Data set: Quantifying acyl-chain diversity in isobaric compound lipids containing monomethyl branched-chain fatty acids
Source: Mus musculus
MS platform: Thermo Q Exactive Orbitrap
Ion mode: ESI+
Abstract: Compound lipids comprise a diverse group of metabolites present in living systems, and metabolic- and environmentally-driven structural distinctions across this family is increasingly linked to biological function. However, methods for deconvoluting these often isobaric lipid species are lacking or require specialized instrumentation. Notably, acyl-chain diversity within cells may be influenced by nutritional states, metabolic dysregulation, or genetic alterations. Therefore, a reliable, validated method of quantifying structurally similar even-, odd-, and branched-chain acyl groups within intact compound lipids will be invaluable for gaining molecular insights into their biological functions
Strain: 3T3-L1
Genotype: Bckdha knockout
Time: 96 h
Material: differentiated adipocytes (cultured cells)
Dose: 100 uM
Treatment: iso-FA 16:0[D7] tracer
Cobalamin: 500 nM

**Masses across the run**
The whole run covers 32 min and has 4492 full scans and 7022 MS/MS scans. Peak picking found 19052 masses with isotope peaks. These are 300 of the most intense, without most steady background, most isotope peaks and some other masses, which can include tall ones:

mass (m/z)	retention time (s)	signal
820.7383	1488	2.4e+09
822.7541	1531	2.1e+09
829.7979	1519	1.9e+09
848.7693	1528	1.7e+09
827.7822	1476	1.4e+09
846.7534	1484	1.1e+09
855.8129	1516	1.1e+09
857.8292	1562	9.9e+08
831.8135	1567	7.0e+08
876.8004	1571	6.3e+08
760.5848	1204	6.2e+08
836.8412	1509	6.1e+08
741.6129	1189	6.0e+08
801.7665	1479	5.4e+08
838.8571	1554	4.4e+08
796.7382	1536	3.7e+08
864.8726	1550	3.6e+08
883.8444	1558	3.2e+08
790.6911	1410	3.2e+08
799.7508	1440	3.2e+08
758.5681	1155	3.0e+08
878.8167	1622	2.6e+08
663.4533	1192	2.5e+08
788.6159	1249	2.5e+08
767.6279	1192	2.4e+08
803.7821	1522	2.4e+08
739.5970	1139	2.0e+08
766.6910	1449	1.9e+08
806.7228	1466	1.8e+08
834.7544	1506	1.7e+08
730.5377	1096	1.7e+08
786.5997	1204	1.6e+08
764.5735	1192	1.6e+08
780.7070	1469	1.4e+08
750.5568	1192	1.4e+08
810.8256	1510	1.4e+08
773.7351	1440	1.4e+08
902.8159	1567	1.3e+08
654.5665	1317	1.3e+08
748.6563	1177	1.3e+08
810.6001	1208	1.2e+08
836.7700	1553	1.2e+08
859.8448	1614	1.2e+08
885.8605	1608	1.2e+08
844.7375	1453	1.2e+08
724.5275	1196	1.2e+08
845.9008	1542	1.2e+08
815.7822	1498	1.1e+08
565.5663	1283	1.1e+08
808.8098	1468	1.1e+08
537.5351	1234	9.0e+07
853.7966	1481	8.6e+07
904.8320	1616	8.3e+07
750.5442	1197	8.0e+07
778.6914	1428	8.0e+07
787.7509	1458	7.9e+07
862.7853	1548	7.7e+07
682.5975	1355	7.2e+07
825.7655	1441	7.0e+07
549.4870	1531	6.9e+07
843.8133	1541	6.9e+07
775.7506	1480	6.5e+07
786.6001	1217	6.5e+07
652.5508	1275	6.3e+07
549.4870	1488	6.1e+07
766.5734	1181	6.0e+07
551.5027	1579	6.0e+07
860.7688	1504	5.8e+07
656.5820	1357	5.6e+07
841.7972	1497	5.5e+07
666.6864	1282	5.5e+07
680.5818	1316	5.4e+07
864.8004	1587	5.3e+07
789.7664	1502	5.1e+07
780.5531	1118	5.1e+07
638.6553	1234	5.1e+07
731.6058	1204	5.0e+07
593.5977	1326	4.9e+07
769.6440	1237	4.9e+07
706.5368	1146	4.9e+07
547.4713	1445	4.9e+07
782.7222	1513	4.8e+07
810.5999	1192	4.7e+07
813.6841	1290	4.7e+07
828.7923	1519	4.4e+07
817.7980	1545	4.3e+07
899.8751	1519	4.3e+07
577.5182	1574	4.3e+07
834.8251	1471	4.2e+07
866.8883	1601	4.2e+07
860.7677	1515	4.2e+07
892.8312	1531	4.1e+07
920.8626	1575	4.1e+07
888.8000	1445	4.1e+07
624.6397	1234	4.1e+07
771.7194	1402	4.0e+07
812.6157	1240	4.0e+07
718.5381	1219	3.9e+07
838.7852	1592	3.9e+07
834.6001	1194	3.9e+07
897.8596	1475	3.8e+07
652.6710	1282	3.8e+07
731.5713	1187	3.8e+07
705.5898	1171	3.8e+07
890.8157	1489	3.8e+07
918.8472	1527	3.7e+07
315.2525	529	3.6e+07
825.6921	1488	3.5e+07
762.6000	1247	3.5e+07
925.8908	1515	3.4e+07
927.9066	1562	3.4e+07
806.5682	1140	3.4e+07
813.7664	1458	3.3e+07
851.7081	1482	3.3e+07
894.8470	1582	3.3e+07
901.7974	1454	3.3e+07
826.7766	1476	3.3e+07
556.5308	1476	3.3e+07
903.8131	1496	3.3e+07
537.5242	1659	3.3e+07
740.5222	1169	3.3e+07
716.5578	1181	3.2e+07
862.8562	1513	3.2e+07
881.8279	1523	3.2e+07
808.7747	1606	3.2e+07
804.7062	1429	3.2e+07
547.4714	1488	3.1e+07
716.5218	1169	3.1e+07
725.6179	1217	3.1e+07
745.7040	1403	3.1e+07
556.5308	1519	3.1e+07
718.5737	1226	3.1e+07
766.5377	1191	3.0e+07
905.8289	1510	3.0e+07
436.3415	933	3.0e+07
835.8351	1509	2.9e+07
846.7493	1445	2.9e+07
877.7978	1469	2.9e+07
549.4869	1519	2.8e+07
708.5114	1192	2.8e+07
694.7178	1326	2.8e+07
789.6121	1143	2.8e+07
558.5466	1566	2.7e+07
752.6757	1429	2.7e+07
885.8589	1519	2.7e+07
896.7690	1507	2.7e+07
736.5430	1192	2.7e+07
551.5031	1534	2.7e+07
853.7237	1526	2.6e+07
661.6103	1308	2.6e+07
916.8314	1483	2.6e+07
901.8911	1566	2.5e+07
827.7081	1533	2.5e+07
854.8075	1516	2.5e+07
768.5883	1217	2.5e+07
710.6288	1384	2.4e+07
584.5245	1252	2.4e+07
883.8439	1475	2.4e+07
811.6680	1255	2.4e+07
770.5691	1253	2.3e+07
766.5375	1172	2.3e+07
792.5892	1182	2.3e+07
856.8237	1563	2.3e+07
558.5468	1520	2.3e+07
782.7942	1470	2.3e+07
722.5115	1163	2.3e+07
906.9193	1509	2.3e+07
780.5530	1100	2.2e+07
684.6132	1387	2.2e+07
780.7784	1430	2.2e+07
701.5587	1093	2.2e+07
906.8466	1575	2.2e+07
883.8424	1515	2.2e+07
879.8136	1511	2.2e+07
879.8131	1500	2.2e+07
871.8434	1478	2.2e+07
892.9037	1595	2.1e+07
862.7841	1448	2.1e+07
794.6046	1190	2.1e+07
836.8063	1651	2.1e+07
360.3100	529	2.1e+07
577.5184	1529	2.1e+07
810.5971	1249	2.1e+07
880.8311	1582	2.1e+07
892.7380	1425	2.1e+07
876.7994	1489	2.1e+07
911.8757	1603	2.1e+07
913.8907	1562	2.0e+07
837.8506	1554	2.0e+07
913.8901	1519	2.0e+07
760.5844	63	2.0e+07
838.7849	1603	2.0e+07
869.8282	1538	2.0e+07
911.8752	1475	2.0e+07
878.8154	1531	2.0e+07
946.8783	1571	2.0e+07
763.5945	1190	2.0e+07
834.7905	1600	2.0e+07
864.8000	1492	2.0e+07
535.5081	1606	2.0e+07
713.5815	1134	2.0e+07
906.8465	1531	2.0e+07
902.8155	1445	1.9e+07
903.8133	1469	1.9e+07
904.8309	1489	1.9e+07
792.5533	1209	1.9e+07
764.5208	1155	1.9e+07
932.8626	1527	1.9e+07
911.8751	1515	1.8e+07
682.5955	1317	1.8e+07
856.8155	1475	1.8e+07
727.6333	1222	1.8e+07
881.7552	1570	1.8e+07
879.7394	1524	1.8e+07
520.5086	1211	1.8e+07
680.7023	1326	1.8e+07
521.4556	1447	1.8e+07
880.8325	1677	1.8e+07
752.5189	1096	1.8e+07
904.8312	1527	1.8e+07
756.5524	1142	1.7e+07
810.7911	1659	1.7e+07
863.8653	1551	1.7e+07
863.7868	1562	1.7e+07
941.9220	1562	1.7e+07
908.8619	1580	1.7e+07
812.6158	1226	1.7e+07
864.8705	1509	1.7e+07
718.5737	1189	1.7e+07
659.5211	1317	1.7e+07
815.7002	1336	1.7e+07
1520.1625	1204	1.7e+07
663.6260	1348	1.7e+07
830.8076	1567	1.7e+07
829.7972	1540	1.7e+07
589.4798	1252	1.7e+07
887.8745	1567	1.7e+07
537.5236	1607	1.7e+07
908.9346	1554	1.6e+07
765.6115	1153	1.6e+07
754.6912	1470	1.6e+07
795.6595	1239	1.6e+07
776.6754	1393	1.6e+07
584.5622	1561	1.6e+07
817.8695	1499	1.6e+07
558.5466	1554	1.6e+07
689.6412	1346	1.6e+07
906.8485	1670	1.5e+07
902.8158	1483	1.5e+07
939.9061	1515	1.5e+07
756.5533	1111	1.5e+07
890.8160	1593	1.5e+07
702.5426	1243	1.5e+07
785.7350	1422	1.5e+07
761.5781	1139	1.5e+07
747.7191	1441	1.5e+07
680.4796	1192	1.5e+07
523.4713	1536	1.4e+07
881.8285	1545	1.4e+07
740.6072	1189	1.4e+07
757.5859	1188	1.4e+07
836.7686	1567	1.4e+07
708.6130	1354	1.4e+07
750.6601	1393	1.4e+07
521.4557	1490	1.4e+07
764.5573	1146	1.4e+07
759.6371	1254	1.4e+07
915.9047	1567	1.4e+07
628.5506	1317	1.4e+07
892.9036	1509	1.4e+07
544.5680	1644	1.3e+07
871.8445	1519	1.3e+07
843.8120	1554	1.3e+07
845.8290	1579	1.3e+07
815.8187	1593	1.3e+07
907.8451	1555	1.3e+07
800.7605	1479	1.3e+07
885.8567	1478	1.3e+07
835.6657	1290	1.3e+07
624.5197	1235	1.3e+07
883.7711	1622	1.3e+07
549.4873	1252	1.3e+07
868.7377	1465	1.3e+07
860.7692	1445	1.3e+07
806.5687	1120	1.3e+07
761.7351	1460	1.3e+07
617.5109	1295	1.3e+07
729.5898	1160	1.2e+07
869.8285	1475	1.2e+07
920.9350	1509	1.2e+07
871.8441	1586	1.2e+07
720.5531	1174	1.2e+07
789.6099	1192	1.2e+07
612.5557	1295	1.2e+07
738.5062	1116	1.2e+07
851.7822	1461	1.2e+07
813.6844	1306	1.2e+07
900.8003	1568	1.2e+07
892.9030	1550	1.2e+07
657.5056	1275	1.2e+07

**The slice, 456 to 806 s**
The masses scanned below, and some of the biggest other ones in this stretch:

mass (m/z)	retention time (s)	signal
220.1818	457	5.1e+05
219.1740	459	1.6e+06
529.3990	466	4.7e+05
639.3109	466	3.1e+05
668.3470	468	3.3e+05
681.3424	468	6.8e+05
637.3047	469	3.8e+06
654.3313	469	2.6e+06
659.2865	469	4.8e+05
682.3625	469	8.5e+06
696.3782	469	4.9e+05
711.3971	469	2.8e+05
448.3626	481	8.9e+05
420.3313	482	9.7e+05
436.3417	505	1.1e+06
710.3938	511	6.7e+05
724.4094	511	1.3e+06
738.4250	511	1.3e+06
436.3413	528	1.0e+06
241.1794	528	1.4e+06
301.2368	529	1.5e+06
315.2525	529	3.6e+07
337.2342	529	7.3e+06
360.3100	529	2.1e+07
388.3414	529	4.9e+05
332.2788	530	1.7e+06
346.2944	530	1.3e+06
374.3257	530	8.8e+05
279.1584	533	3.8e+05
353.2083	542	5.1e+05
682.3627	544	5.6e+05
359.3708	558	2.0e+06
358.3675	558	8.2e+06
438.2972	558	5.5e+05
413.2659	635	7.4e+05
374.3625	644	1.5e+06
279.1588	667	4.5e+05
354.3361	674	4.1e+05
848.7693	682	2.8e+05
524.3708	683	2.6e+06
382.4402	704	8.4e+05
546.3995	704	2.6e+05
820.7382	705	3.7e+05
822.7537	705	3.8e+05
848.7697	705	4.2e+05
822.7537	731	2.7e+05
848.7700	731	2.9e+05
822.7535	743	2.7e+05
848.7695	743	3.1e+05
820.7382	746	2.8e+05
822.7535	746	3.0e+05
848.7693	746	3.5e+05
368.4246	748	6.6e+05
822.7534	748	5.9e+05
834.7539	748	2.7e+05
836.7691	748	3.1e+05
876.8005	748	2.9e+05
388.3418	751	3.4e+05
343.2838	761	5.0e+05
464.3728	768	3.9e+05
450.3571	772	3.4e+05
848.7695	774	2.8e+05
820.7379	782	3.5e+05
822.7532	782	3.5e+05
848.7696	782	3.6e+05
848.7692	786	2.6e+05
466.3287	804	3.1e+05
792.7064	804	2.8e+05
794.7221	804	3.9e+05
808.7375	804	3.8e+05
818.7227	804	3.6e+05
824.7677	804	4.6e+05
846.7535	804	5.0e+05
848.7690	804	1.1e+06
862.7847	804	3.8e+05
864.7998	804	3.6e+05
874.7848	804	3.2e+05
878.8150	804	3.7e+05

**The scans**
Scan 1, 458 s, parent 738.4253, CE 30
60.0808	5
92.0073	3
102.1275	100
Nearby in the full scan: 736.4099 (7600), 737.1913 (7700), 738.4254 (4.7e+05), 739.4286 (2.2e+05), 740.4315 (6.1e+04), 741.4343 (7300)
Low-mass fragments fit 102.1275 C6H16N+, 60.0808 C3H10N+. Ranked ion formulas (unconfirmed): C35H64NO15+ 0.39. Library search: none.

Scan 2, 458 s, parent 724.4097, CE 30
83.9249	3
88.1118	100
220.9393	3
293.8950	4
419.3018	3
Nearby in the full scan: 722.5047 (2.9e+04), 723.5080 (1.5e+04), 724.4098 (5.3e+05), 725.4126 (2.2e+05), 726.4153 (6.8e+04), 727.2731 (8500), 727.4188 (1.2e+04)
Low-mass fragments fit 88.1118 C5H14N+. Ranked ion formulas (unconfirmed): C38H64NO8P2+ 0.51. Top candidate: [M+H]+ of C38H63NO8P2. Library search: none.

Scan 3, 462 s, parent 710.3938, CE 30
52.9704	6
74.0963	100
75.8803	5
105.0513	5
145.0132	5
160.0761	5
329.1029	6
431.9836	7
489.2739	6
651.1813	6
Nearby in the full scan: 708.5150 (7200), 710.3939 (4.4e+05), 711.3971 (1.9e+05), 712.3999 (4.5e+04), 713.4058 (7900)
Low-mass fragments fit 145.0132 C5H5O5+, 74.0963 C4H12N+. Formula: undetermined. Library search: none.

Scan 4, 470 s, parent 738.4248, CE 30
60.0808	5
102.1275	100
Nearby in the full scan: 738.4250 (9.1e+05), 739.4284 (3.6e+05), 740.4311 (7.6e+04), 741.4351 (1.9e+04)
Low-mass fragments fit 102.1275 C6H16N+, 60.0808 C3H10N+. Formula: undetermined. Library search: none.

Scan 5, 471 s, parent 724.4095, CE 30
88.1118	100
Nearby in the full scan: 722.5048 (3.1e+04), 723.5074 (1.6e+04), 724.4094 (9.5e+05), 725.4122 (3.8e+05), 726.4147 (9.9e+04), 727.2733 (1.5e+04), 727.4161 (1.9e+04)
Low-mass fragments fit 88.1118 C5H14N+. Ranked ion formulas (unconfirmed): C34H62NO15+ 0.11. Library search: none.

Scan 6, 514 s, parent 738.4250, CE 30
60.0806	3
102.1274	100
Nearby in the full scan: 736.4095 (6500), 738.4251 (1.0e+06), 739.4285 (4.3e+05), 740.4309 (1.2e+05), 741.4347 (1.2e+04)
Low-mass fragments fit 102.1274 C6H16N+. Ranked ion formulas (unconfirmed): C35H64NO15+ 0.28. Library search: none.

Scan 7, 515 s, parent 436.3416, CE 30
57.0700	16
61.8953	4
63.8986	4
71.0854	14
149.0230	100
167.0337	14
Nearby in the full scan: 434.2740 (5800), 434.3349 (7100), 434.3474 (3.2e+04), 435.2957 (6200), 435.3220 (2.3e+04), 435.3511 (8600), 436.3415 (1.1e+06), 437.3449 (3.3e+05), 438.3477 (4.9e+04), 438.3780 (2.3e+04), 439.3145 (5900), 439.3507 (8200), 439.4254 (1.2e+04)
Likely formula C26H42O4 ([M+NH4]+, ion C26H46NO4+). Likely class: Benzene and substituted derivatives.
Assigned peaks:
  57.0700 = C4H9+
  71.0854 = C5H11+
  149.0230 = C8H5O3+
  167.0337 = C8H7O4+
Possible structures for C26H42O4 [M+NH4]+ (probability):
  11% Dinonyl phthalate, CCCCCCCCCOC(=O)c1ccccc1C(=O)OCCCCCCCCC
  5% Octyl decyl phthalate, CCCCCCCCCCOC(=O)c1ccccc1C(=O)OCCCCCCCC
  4% 1-O-heptyl 2-O-undecyl benzene-1,2-dicarboxylate, CCCCCCCCCCCOC(=O)c1ccccc1C(=O)OCCCCCCC
  3% bis(2-ethylheptyl) benzene-1,2-dicarboxylate, CCCCCC(CC)COC(=O)c1ccccc1C(=O)OCC(CC)CCCCC
  77% not listed

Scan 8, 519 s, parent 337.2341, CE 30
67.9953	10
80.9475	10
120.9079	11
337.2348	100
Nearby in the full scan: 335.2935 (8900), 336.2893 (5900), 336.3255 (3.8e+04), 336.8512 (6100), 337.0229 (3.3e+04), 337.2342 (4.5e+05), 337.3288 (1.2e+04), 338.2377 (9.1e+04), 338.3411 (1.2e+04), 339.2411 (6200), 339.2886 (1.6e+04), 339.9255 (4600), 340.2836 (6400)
Ion formula C18H34NaO4+; adduct and structure open. Another ion of the same compound would help confirm this.

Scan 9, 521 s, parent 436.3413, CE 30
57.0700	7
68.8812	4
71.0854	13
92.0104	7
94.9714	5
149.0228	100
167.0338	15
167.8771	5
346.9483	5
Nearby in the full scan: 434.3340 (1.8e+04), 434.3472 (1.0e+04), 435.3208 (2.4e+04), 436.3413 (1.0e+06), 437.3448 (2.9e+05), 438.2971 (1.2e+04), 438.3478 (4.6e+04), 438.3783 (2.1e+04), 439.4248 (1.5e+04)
Likely formula C26H42O4 ([M+NH4]+, ion C26H46NO4+).
Assigned peaks:
  57.0700 = C4H9+
  71.0854 = C5H11+
  149.0228 = C8H5O3+
  167.0338 = C8H7O4+
Possible structures for C26H42O4 [M+NH4]+ (probability):
  11% Dinonyl phthalate, CCCCCCCCCOC(=O)c1ccccc1C(=O)OCCCCCCCCC
  5% Octyl decyl phthalate, CCCCCCCCCCOC(=O)c1ccccc1C(=O)OCCCCCCCC
  4% 1-O-heptyl 2-O-undecyl benzene-1,2-dicarboxylate, CCCCCCCCCCCOC(=O)c1ccccc1C(=O)OCCCCCCC
  3% bis(2-ethylheptyl) benzene-1,2-dicarboxylate, CCCCCC(CC)COC(=O)c1ccccc1C(=O)OCC(CC)CCCCC
  77% not listed

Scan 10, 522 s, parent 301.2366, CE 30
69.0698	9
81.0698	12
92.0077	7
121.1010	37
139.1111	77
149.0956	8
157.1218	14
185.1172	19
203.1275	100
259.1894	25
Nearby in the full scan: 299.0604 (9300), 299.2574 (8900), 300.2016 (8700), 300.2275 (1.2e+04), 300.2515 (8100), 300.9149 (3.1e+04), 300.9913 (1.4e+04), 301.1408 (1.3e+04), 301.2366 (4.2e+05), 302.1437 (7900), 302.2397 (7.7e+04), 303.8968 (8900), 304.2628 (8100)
Likely formula C17H32O4 ([M+H]+, ion C17H33O4+).
Assigned peaks:
  69.0698 = C5H9+
  81.0698 = C6H9+
  121.1010 = C9H13+
  139.1111 = C9H15O+
  149.0956 = C10H13O+
  157.1218 = C9H17O2+
  185.1172 = C10H17O3+
  203.1275 = C10H19O4+ (loss of C7H14)
  259.1894 = C14H27O4+ (loss of C3H6)
Possible structures for C17H32O4 [M+H]+ (probability):
  23% 10-O-butyl 1-O-propyl decanedioate, CCCCOC(=O)CCCCCCCCC(=O)OCCC
  3% 10-O-(2-methylpropyl) 1-O-propyl decanedioate, CCCOC(=O)CCCCCCCCC(=O)OCC(C)C
  74% not listed

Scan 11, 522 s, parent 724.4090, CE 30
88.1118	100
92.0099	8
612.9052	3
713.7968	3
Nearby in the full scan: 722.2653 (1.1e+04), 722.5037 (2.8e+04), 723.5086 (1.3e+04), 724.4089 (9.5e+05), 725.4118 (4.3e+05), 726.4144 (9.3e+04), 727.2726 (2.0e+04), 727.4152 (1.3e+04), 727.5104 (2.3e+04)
Low-mass fragments fit 88.1118 C5H14N+. Ranked ion formulas (unconfirmed): C34H62NO15+ 0.16. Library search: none.

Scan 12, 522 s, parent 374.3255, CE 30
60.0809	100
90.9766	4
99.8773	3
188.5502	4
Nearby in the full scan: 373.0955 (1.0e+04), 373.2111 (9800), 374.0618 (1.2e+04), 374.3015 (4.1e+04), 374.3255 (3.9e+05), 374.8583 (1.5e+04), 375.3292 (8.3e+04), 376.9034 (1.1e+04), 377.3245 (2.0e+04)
Best ion formula, uncertain: C21H44NO4+.
Assigned peaks:
  60.0809 = C3H10N+

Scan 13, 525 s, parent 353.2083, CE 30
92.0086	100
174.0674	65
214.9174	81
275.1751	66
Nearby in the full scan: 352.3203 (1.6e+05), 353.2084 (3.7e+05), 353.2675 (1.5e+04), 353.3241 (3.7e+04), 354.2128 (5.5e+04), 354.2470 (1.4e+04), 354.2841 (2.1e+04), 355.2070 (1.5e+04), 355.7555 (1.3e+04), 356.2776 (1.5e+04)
Ion formula C18H34KO4+; adduct and structure open. Another ion of the same compound would help confirm this. Much of the strong signal is not assigned to this ion.

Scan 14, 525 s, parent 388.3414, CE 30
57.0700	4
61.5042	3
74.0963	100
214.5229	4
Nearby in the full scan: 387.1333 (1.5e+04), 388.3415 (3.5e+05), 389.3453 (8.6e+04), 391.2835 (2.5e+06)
Best ion formula, uncertain: C22H46NO4+.
Assigned peaks:
  74.0963 = C4H12N+
Possible structures for C22H42O4 [M+NH4]+ (probability):
  6% octadecyl 2-acetyloxyacetate, CCCCCCCCCCCCCCCCCCOC(=O)COC(C)=O
  94% not listed

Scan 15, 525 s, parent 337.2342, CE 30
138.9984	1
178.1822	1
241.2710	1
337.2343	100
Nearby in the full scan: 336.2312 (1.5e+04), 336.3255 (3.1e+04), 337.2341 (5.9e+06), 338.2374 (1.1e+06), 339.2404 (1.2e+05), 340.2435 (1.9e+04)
Ion formula C18H34NaO4+; adduct and structure open. Another ion of the same compound would help confirm this.

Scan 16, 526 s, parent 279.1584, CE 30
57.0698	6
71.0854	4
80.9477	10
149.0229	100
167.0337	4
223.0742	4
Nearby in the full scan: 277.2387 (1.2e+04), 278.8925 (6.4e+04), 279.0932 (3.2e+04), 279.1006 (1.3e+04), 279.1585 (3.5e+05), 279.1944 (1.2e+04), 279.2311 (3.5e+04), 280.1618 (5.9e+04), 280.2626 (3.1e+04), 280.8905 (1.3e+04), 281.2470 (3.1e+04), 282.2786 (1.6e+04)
Tentatively MEHP, CCCCC(CC)COC(=O)c1ccccc1C(=O)O (C16H22O4, [M+H]+). Likely class: Benzene and substituted derivatives.
Assigned peaks:
  57.0698 = C4H9+
  149.0229 = C8H5O3+
Possible structures for C16H22O4 [M+H]+ (probability):
  65% MEHP, CCCCC(CC)COC(=O)c1ccccc1C(=O)O
  4% Octyl hydrogen phthalate, CCCCCCCCOC(=O)c1ccccc1C(=O)O
  31% not listed

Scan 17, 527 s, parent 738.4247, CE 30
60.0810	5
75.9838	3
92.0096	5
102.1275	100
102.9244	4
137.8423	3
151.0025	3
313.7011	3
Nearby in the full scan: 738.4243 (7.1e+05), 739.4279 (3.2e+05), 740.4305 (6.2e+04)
Low-mass fragments fit 102.1275 C6H16N+, 60.0810 C3H10N+. Ranked ion formulas (unconfirmed): C35H64NO15+ 0.11. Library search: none.

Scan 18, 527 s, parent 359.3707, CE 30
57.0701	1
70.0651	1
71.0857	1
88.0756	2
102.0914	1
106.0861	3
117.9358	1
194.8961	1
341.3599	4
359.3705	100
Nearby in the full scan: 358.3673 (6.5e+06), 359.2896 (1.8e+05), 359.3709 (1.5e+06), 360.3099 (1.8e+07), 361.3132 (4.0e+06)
Ion formula C22H48NO2+; adduct and structure open. The selected precursor is its M+1 isotope peak.

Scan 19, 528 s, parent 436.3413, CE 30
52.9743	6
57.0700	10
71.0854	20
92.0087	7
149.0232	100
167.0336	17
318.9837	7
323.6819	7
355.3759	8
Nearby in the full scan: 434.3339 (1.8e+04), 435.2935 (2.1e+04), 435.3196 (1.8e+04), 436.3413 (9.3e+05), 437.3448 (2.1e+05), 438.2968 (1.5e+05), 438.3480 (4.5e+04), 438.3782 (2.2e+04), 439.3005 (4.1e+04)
Likely formula C26H42O4 ([M+NH4]+, ion C26H46NO4+). Likely class: Benzene and substituted derivatives.
Assigned peaks:
  57.0700 = C4H9+
  71.0854 = C5H11+
  149.0232 = C8H5O3+
  167.0336 = C8H7O4+
Possible structures for C26H42O4 [M+NH4]+ (probability):
  11% Dinonyl phthalate, CCCCCCCCCOC(=O)c1ccccc1C(=O)OCCCCCCCCC
  5% Octyl decyl phthalate, CCCCCCCCCCOC(=O)c1ccccc1C(=O)OCCCCCCCC
  4% 1-O-heptyl 2-O-undecyl benzene-1,2-dicarboxylate, CCCCCCCCCCCOC(=O)c1ccccc1C(=O)OCCCCCCC
  3% bis(2-ethylheptyl) benzene-1,2-dicarboxylate, CCCCCC(CC)COC(=O)c1ccccc1C(=O)OCC(CC)CCCCC
  77% not listed

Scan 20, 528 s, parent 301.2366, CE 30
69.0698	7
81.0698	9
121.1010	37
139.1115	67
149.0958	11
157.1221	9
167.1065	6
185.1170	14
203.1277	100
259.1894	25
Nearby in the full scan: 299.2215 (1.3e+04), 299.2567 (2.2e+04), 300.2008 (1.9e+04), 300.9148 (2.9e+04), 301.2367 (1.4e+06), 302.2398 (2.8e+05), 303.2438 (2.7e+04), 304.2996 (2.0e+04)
Likely formula C17H32O4 ([M+H]+, ion C17H33O4+). Likely class: Fatty Acyls.
Assigned peaks:
  69.0698 = C5H9+
  81.0698 = C6H9+
  121.1010 = C9H13+
  139.1115 = C9H15O+
  149.0958 = C10H13O+
  157.1221 = C9H17O2+
  185.1170 = C10H17O3+
  203.1277 = C10H19O4+ (loss of C7H14)
  259.1894 = C14H27O4+ (loss of C3H6)
Possible structures for C17H32O4 [M+H]+ (probability):
  23% 10-O-butyl 1-O-propyl decanedioate, CCCCOC(=O)CCCCCCCCC(=O)OCCC
  3% 10-O-(2-methylpropyl) 1-O-propyl decanedioate, CCCOC(=O)CCCCCCCCC(=O)OCC(C)C
  74% not listed

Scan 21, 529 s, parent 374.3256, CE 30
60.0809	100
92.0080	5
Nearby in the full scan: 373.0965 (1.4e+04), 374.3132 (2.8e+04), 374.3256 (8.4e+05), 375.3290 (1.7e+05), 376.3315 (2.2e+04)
Best ion formula, uncertain: C21H44NO4+.
Assigned peaks:
  60.0809 = C3H10N+

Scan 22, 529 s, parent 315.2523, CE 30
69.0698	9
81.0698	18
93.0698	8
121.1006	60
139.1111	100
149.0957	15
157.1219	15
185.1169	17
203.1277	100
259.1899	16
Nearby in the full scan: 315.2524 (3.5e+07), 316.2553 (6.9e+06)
Comes out with scan 8, and together they fit one molecule, C18H34O4, as [M+Na]+ there and [M+H]+ here. C18H34O4, seen as [M+H]+. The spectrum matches Dibutyl sebacate, CCCCOC(=O)CCCCCCCCC(=O)OCCCC (MSI level 2).
Assigned peaks:
  69.0698 = C5H9+
  81.0698 = C6H9+
  93.0698 = C7H9+
  121.1006 = C9H13+
  139.1111 = C9H15O+
  149.0957 = C10H13O+
  157.1219 = C9H17O2+ (*CCCCC(=O)OCCCC)
  185.1169 = C10H17O3+
  203.1277 = C10H19O4+
  259.1899 = C14H27O4+ (*OC(=O)CCCCCCCCC(=O)OCCCC)

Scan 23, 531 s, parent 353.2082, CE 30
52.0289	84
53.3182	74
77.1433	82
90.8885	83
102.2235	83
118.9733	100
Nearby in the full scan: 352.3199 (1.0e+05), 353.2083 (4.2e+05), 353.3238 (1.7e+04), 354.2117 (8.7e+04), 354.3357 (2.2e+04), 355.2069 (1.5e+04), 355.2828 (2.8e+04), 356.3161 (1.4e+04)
Ion formula C18H34KO4+; adduct and structure open. Another ion of the same compound would help confirm this. Much of the strong signal is not assigned to this ion.

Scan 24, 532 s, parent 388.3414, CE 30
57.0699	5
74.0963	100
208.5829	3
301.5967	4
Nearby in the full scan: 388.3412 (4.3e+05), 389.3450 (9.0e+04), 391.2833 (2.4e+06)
Ion formula C22H46NO4+; adduct and structure open.
Assigned peaks:
  57.0699 = C4H9+
  74.0963 = C4H12N+

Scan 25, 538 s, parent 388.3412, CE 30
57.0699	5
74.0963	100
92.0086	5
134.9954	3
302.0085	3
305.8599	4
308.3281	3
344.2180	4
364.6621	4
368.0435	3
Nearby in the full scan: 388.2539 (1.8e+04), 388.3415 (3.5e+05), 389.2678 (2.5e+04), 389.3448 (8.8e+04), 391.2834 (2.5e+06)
Best ion formula, uncertain: C22H46NO4+. This scan alone may not settle the call.
Assigned peaks:
  57.0699 = C4H9+
  74.0963 = C4H12N+

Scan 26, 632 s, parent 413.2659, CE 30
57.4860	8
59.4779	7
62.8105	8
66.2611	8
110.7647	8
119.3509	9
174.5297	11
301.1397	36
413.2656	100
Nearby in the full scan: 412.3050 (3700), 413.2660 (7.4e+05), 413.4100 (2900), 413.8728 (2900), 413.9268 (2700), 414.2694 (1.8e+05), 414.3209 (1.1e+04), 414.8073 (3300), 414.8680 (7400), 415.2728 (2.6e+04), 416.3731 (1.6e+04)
Ion formula C24H38NaO4+; adduct and structure open. This scan alone may not settle the call.

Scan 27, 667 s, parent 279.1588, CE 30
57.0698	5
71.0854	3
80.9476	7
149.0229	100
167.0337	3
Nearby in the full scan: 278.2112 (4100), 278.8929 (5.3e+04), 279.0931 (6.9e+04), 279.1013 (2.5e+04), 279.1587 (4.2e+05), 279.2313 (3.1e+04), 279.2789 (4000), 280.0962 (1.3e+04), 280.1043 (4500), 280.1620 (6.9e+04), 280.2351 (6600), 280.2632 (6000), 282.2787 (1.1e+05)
Tentatively MEHP, CCCCC(CC)COC(=O)c1ccccc1C(=O)O (C16H22O4, [M+H]+). Likely class: Benzene and substituted derivatives.
Assigned peaks:
  57.0698 = C4H9+
  149.0229 = C8H5O3+
Possible structures for C16H22O4 [M+H]+ (probability):
  65% MEHP, CCCCC(CC)COC(=O)c1ccccc1C(=O)O
  4% Octyl hydrogen phthalate, CCCCCCCCOC(=O)c1ccccc1C(=O)O
  31% not listed

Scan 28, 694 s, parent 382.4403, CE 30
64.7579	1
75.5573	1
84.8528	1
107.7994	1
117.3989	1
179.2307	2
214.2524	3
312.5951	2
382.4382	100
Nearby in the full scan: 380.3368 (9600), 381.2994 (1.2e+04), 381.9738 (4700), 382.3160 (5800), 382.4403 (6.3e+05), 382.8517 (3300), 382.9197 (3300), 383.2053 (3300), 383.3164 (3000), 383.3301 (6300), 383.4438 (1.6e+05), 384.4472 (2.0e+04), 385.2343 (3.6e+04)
Ion formula C26H56N+; adduct and structure open. This scan alone may not settle the call.

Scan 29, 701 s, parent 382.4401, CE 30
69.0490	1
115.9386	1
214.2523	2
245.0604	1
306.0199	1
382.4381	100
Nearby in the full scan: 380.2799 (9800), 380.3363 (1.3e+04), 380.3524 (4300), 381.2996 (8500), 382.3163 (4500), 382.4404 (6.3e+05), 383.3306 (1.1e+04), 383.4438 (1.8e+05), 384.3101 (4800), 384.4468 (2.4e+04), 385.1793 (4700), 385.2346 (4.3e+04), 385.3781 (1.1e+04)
[M]+ of C26H56N; a weak lead is Didodecyl-dimethylammonium, CCCCCCCCCCCC[N+](C)(C)CCCCCCCCCCCC or something close to it.

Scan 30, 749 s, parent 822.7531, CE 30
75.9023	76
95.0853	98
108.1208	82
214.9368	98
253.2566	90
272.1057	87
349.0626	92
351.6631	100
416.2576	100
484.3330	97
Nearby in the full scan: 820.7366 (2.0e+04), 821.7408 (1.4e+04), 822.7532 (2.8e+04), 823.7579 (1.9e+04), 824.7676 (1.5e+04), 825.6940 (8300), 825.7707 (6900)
Best ion formula, uncertain: C51H100NO6+. Much of the strong signal is not assigned to this ion.

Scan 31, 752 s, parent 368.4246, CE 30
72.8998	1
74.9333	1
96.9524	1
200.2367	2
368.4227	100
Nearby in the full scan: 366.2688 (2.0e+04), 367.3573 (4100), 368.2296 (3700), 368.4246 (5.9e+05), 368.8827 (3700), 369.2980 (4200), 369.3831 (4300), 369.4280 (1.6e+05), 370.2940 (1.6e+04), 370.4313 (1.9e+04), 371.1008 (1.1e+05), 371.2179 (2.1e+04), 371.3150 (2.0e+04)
Best ion formula, uncertain: C25H54N+.

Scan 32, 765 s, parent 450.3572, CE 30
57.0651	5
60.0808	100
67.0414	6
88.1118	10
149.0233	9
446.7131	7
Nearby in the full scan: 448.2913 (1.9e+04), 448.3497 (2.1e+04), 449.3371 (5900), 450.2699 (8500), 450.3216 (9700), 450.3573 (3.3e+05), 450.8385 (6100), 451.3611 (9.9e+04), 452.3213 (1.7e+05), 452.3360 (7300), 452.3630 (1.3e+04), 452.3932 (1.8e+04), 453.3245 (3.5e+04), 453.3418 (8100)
Best ion formula, uncertain: C27H48NO4+.
Assigned peaks:
  60.0808 = C3H10N+
  88.1118 = C5H14N+
  149.0233 = C8H5O3+

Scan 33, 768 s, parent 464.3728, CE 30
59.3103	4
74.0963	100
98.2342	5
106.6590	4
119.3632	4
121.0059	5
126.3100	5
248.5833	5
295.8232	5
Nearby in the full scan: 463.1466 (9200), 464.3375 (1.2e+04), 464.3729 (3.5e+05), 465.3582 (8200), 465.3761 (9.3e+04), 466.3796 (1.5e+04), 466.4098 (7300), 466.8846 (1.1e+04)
Best ion formula, uncertain: C28H50NO4+.
Assigned peaks:
  74.0963 = C4H12N+

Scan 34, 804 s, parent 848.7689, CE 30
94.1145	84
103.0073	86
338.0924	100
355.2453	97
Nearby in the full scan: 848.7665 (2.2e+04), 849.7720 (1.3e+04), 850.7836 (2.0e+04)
Best ion formula, uncertain: C53H102NO6+.

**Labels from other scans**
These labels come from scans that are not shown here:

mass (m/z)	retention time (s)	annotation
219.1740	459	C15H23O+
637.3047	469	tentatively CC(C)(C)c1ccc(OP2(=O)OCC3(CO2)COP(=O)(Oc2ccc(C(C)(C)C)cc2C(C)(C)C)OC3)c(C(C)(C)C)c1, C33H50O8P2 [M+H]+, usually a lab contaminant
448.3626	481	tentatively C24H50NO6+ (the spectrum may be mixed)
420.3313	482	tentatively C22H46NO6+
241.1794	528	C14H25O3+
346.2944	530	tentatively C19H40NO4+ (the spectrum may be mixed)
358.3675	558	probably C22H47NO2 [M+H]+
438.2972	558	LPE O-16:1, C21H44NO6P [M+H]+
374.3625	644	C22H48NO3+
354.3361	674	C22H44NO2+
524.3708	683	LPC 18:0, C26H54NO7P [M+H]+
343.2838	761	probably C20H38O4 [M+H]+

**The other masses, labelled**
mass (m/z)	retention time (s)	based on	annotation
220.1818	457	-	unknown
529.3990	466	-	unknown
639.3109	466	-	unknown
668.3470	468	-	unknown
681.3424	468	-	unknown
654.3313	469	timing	probably [M+NH4]+ of the molecule that gives 637.3047 (C33H50O8P2), usually a lab contaminant
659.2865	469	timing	probably [M+Na]+ of the molecule that gives 637.3047 (C33H50O8P2), usually a lab contaminant
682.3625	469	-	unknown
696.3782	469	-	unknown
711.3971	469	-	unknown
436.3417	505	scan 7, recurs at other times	probably C26H42O4 [M+NH4]+ (perhaps background, or a peak's tail)
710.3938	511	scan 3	unknown
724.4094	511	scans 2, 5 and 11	unknown
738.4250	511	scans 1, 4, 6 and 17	unknown
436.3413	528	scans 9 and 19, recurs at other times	probably C26H42O4 [M+NH4]+ (perhaps background, or a peak's tail)
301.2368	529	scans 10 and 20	probably C17H32O4 [M+H]+
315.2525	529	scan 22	putatively Dibutyl sebacate, C18H34O4 [M+H]+, usually a lab contaminant
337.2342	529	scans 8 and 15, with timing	probably [M+Na]+ of the molecule that gives 315.2525 (putatively Dibutyl sebacate), usually a lab contaminant
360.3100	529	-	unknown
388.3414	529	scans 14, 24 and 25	tentatively C22H46NO4+
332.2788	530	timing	probably [M+NH4]+ of the molecule that gives 315.2525 (putatively Dibutyl sebacate), usually a lab contaminant
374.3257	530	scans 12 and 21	tentatively C21H44NO4+
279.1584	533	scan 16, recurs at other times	tentatively MEHP, C16H22O4 [M+H]+, usually a lab contaminant (perhaps background, or a peak's tail)
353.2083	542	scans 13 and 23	probably C18H34KO4+ (the spectrum may be mixed)
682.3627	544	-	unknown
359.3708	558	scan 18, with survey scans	probably an isotope peak of 358.3675
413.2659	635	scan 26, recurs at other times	probably C24H38NaO4+ (perhaps background, or a peak's tail)
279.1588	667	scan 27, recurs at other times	tentatively MEHP, C16H22O4 [M+H]+, usually a lab contaminant (perhaps background, or a peak's tail)
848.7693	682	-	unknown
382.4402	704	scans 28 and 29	tentatively Didodecyl-dimethylammonium or an isomer, C26H56N [M]+, usually a lab contaminant
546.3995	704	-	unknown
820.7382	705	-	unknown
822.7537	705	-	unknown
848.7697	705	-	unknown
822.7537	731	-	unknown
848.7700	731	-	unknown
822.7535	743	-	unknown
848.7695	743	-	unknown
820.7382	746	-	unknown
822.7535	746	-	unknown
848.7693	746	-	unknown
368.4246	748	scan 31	tentatively C25H54N+
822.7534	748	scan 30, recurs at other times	tentatively C51H100NO6+ (the spectrum may be mixed) (perhaps background, or a peak's tail)
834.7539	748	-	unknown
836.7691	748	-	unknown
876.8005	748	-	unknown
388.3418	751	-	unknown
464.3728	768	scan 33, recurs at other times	tentatively C28H50NO4+ (perhaps background, or a peak's tail)
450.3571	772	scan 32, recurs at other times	tentatively C27H48NO4+ (perhaps background, or a peak's tail)
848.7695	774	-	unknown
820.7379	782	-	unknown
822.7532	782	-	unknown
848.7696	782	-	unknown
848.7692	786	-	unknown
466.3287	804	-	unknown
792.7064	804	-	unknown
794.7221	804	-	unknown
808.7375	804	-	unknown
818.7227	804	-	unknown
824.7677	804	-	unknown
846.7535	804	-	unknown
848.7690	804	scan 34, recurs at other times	tentatively C53H102NO6+ (perhaps background, or a peak's tail)
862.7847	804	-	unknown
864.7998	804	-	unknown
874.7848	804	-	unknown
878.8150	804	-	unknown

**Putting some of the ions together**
- At 469 s, 3 masses probably come from one molecule, tentatively CC(C)(C)c1ccc(OP2(=O)OCC3(CO2)COP(=O)(Oc2ccc(C(C)(C)C)cc2C(C)(C)C)OC3)c(C(C)(C)C)c1 (C33H50O8P2), usually a lab contaminant: 637.3047 [M+H]+, 659.2865 [M+Na]+ and 654.3313 [M+NH4]+.
- At 529 s, 3 masses probably come from one molecule, putatively Dibutyl sebacate (C18H34O4), usually a lab contaminant: 315.2525 [M+H]+, 337.2342 [M+Na]+ and 332.2788 [M+NH4]+.